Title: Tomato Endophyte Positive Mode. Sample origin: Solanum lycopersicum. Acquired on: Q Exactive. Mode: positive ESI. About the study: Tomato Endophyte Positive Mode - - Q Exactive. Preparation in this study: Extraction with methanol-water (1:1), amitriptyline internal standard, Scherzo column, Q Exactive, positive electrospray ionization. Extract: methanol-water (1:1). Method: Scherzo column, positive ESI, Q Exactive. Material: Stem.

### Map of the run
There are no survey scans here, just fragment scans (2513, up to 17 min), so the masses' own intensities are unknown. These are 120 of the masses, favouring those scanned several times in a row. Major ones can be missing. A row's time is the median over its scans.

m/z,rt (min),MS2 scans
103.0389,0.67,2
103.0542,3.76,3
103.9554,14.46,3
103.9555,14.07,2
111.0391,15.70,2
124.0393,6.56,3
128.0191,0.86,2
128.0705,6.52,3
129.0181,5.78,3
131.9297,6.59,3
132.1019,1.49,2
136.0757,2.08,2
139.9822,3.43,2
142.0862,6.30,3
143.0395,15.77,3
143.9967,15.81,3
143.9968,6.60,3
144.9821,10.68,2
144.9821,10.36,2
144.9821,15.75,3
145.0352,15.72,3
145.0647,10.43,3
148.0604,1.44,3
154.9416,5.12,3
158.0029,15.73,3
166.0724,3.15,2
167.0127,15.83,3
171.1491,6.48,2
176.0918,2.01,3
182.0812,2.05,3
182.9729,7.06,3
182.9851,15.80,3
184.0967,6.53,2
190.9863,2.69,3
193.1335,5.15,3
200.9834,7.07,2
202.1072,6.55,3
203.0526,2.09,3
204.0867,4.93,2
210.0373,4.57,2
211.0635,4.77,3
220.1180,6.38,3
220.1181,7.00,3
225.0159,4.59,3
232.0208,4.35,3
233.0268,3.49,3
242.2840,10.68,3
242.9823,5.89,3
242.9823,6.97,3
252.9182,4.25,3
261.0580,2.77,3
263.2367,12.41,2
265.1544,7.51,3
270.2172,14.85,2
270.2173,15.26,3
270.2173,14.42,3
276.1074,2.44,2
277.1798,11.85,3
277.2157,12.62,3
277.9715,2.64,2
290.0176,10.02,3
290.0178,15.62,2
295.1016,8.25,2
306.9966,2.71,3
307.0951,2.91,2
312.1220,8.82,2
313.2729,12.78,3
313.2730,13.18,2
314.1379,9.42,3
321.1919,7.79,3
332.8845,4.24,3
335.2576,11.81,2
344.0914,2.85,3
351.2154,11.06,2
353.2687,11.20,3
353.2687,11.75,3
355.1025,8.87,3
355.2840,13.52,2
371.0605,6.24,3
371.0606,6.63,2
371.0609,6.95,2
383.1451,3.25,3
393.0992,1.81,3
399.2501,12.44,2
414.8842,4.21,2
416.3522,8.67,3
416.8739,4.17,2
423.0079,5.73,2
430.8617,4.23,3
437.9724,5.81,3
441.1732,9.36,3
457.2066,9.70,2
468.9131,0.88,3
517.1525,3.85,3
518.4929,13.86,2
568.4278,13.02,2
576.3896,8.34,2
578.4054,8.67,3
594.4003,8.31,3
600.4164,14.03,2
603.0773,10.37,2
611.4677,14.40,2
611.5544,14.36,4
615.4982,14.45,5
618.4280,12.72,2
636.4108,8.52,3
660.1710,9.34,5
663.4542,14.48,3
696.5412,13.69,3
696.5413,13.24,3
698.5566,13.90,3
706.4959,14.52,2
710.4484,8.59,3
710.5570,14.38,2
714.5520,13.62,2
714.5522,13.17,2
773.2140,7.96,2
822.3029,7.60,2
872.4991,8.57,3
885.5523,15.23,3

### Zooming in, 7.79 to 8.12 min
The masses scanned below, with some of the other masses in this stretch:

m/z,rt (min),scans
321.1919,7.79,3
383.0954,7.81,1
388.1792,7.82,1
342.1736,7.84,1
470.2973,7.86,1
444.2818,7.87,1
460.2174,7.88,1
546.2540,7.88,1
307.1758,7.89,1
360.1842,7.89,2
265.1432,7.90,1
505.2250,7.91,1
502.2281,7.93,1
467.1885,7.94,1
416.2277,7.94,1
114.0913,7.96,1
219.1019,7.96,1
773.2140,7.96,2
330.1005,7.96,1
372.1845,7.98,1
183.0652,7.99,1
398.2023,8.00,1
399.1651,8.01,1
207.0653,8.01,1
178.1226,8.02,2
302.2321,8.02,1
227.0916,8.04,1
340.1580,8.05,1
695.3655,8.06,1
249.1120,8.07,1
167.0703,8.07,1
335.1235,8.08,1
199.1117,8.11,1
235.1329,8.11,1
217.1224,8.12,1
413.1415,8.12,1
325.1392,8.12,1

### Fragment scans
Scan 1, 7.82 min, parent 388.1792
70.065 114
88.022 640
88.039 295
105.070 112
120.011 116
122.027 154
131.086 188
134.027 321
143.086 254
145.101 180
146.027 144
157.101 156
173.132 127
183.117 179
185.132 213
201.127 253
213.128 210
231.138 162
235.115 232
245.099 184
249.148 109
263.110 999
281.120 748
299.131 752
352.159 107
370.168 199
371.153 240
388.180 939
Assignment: Neutral losses: NH3 to 371.153, H2O to 370.168, 2 H2O to 352.159. C18H30NO6S+; most likely C18H29NO6S as [M+H]+. No structure assigned.

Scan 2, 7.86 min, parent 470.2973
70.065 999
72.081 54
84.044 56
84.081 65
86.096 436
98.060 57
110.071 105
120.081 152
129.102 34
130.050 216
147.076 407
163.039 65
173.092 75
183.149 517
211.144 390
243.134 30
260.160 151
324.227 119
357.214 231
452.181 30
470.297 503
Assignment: Peaks explained: 357.214 C16H29N4O5+, 211.144 C11H19N2O2+, 183.149 C10H19N2O+, 147.076 C5H11N2O3+, 86.096 C5H12N+, 70.065 C4H8N+. C22H40N5O6+; most likely C22H39N5O6 as [M+H]+. No structure assigned. Likely class: Polypeptides.

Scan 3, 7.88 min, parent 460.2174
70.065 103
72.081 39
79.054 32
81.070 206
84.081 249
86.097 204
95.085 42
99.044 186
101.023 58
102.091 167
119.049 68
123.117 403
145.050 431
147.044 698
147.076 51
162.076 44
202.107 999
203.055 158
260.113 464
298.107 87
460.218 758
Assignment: Assigned ions: 260.113 C11H18NO6+, 202.107 C9H16NO4+, 147.044 C9H7O2+. Tentative composition C21H34NO10+.

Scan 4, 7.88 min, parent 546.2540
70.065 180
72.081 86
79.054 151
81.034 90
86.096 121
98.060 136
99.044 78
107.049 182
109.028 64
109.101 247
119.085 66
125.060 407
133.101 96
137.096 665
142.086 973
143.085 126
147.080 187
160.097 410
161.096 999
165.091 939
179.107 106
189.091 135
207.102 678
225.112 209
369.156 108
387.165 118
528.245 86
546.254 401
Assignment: Assigned ions: 161.096 C11H13O+, 142.086 C7H12NO2+. The ion is C25H40NO12+.

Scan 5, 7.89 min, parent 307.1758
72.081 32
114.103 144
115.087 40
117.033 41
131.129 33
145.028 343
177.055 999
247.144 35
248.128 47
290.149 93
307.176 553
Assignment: Diagnostic: 177.055 feruloyl acylium. Neutral formula C15H22N4O3 ([M+H]+); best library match Feruloyl agmatine, SMILES COc1cc(C=CC(=O)NCCCCN=C(N)N)ccc1O.

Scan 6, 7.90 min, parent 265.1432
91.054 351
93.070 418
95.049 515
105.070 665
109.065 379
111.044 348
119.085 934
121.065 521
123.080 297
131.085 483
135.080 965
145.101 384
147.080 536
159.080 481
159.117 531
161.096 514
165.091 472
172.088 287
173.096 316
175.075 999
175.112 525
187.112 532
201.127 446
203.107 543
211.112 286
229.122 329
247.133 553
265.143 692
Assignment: Peaks explained: 175.075 C11H11O2+, 135.080 C9H11O+, 119.085 C9H11+. The ion is C15H21O4+.

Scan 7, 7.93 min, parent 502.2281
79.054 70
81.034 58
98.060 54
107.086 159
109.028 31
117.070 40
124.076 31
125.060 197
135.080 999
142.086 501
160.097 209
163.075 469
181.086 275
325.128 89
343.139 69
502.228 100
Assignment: Peaks explained: 181.086 C10H13O3+, 163.075 C10H11O2+, 160.097 C7H14NO3+, 142.086 C7H12NO2+, 135.080 C9H11O+, 125.060 C7H9O2+. Tentative composition C23H36NO11+.

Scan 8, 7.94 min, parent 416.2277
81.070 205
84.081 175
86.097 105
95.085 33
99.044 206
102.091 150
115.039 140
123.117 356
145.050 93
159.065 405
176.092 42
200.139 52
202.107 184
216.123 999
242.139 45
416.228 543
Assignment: Fragment formulas: 216.123 C10H18NO4+, 202.107 C9H16NO4+, 159.065 C7H11O4+, 123.117 C9H15+, 99.044 C5H7O2+, 81.070 C6H9+. C20H34NO8+; most likely C20H33NO8 as [M+H]+. No structure assigned.
Ranked candidates for C20H33NO8 [M+H]+: 18% COC(=O)CCC(=O)OCCN1C(C)(C)CC(OC(=O)CCC(=O)O)CC1(C)C (in silico); 82% not listed

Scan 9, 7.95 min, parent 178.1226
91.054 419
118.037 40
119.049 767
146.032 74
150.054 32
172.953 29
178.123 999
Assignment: Fragments: 119.049 C8H7O+, 91.054 C7H7+. The ion is C11H16NO+.
Ranked candidates for C11H16NO [M]+: 12% [(E)-2-(4-hydroxyphenyl)ethenyl]-trimethylazanium, C[N+](C)(C)C=Cc1ccc(O)cc1; 10% trimethyl(phenacyl)azanium, C[N+](C)(C)CC(=O)c1ccccc1; 6% trimethyl-(4-methylbenzoyl)azanium, Cc1ccc(C(=O)[N+](C)(C)C)cc1; 5% (2-formylphenyl)methyl-trimethylazanium, C[N+](C)(C)Cc1ccccc1C=O; 67% not listed

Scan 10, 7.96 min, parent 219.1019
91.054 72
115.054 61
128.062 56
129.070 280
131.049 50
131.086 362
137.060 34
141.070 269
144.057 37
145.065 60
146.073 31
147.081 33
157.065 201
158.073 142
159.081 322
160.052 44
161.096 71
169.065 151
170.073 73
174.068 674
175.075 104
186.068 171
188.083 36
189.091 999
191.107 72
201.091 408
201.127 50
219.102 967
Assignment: Assigned ions: 201.091 C13H13O2+, 189.091 C12H13O2+, 159.081 C11H11O+, 131.086 C10H11+. The ion is C13H15O3+.

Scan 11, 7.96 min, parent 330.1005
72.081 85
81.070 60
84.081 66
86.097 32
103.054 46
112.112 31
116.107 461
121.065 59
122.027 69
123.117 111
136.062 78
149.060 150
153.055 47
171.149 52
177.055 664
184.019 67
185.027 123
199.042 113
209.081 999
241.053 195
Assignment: Assigned ions: 241.053 C11H13O4S+, 209.081 C11H13O4+, 177.055 C10H9O3+, 116.107 C6H14NO+. C14H20NO6S+; most likely C14H19NO6S as [M+H]+. No structure assigned.

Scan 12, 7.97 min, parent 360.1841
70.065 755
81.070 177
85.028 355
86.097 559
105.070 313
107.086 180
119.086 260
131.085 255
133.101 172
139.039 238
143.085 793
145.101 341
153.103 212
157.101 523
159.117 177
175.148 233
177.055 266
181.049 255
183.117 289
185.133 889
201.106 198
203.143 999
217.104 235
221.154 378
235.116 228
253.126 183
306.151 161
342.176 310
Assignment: Fragment formulas: 203.143 C14H19O+, 185.133 C14H17+, 157.101 C12H13+, 143.085 C11H11+, 86.097 C5H12N+, 70.065 C4H8N+. Tentative composition C17H30NO5S+.

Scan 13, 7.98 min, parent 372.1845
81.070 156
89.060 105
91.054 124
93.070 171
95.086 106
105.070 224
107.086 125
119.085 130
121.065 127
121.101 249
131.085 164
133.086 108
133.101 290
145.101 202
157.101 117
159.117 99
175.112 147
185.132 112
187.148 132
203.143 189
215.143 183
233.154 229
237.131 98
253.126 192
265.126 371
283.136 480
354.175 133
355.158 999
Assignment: Neutral losses: NH3 to 355.158, H2O to 354.175. Tentative composition C18H30NO5S+. The call may need more than this one scan.

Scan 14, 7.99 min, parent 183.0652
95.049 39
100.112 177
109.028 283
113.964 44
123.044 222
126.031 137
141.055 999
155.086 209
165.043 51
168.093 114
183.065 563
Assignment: Assigned ions: 141.055 C7H9O3+, 123.044 C7H7O2+, 109.028 C6H5O2+. C9H11O4+; most likely C9H10O4 as [M+H]+. No structure assigned.

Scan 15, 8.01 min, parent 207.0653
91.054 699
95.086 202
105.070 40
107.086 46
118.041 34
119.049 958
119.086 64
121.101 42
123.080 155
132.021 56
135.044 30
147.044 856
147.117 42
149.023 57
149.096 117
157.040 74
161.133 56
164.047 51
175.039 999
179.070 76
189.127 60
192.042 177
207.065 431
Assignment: Peaks explained: 179.070 C10H11O3+, 175.039 C10H7O3+, 147.044 C9H7O2+, 123.080 C8H11O+, 119.049 C8H7O+, 91.054 C7H7+. The ion is C11H11O4+. Likely class: Cinnamic acids and derivatives.

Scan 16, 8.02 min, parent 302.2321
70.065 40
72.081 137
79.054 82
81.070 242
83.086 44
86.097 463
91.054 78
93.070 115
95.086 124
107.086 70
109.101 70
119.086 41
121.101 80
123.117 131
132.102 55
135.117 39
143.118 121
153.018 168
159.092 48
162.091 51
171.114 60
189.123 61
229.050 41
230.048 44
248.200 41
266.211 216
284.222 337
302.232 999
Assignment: C16H32NO4+; most likely C16H31NO4 as [M+H]+. No structure assigned.

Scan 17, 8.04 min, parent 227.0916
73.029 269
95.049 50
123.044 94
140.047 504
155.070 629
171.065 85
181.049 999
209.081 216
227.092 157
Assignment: Neutral losses: H2O to 209.081, C2H6O to 181.049. Assigned product ions: 209.081 C11H13O4+, 181.049 C9H9O4+, 171.065 C8H11O4+, 155.070 C8H11O3+, 123.044 C7H7O2+, 73.029 C3H5O2+. [M+H]+ of C11H14O5, probably COc1cc(C(=O)CCO)cc(OC)c1O.
Ranked candidates for C11H14O5 [M+H]+: 73% COc1cc(C(=O)CCO)cc(OC)c1O; 27% not listed

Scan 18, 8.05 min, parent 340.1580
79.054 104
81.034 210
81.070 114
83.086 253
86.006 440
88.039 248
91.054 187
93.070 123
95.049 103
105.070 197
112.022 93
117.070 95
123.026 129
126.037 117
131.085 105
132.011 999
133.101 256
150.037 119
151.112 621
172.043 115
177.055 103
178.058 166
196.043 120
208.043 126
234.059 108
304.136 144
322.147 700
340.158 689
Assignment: Assigned ions: 322.147 C17H24NO3S+, 132.011 C4H6NO2S+. Tentative composition C17H26NO4S+.

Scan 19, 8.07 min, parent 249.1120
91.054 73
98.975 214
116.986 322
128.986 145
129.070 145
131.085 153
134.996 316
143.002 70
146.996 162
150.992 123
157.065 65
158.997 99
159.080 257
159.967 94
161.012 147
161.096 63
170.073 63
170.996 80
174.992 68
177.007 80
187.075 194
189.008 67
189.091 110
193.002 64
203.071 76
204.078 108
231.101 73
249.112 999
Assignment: Neutral losses: H2O to 231.101, C2H6O to 203.071, C2H4O2 to 189.091. Assigned ions: 187.075 C12H11O2+, 159.080 C11H11O+, 131.085 C10H11+. Tentative composition C14H17O4+.

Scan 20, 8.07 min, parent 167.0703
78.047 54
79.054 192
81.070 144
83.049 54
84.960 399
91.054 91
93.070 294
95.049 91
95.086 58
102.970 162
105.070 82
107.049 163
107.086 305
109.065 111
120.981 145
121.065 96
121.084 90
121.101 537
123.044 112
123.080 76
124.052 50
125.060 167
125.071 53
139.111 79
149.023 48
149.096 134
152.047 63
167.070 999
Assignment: Neutral losses: C2H2O to 125.060, C2H4O2 to 107.049, C2H2O3 to 93.070, C3H2O3 to 81.070. Peaks explained: 125.060 C7H9O2+, 93.070 C7H9+, 79.054 C6H7+. C9H11O3+; most likely C9H10O3 as [M+H]+. No structure assigned.

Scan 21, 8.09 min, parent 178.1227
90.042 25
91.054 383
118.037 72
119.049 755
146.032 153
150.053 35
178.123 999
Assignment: Peaks explained: 119.049 C8H7O+, 91.054 C7H7+. The ion is C11H16NO+.
Ranked candidates for C11H16NO [M]+: 12% [(E)-2-(4-hydroxyphenyl)ethenyl]-trimethylazanium, C[N+](C)(C)C=Cc1ccc(O)cc1; 10% trimethyl(phenacyl)azanium, C[N+](C)(C)CC(=O)c1ccccc1; 6% trimethyl-(4-methylbenzoyl)azanium, Cc1ccc(C(=O)[N+](C)(C)C)cc1; 5% (2-formylphenyl)methyl-trimethylazanium, C[N+](C)(C)Cc1ccccc1C=O; 67% not listed

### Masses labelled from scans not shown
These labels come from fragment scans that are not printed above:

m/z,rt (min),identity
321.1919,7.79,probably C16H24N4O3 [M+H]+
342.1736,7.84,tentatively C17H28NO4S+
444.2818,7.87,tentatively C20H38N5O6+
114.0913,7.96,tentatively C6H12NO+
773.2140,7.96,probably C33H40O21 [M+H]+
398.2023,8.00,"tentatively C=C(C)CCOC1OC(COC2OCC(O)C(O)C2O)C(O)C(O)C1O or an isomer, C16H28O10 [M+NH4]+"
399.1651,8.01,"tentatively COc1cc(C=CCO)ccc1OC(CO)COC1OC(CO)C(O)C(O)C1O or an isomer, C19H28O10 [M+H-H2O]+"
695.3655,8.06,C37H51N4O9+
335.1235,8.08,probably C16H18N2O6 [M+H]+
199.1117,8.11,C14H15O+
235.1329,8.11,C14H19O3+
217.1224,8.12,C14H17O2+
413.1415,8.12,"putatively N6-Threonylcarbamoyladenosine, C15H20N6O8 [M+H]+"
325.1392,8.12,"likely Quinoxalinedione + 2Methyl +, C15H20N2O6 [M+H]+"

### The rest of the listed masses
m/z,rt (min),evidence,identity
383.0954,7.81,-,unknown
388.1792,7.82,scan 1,probably C18H29NO6S [M+H]+
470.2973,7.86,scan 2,probably C22H39N5O6 [M+H]+
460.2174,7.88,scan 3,tentatively C21H34NO10+
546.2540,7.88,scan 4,C25H40NO12+
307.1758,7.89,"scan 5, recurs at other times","putatively Feruloyl agmatine, C15H22N4O3 [M+H]+ (perhaps background, or a peak's tail)"
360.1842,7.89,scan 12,tentatively C17H30NO5S+
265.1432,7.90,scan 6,C15H21O4+
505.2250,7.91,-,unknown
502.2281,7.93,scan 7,tentatively C23H36NO11+
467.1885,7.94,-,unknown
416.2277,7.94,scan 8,probably C20H33NO8 [M+H]+
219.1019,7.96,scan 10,C13H15O3+
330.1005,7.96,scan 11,probably C14H19NO6S [M+H]+
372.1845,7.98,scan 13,tentatively C18H30NO5S+
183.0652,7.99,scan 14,probably C9H10O4 [M+H]+
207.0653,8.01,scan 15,C11H11O4+
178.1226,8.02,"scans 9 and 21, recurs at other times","C11H16NO+ (perhaps background, or a peak's tail)"
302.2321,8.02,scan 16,probably C16H31NO4 [M+H]+
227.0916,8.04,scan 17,"likely COc1cc(C(=O)CCO)cc(OC)c1O, C11H14O5 [M+H]+"
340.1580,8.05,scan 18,tentatively C17H26NO4S+
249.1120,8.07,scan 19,tentatively C14H17O4+
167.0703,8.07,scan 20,probably C9H10O3 [M+H]+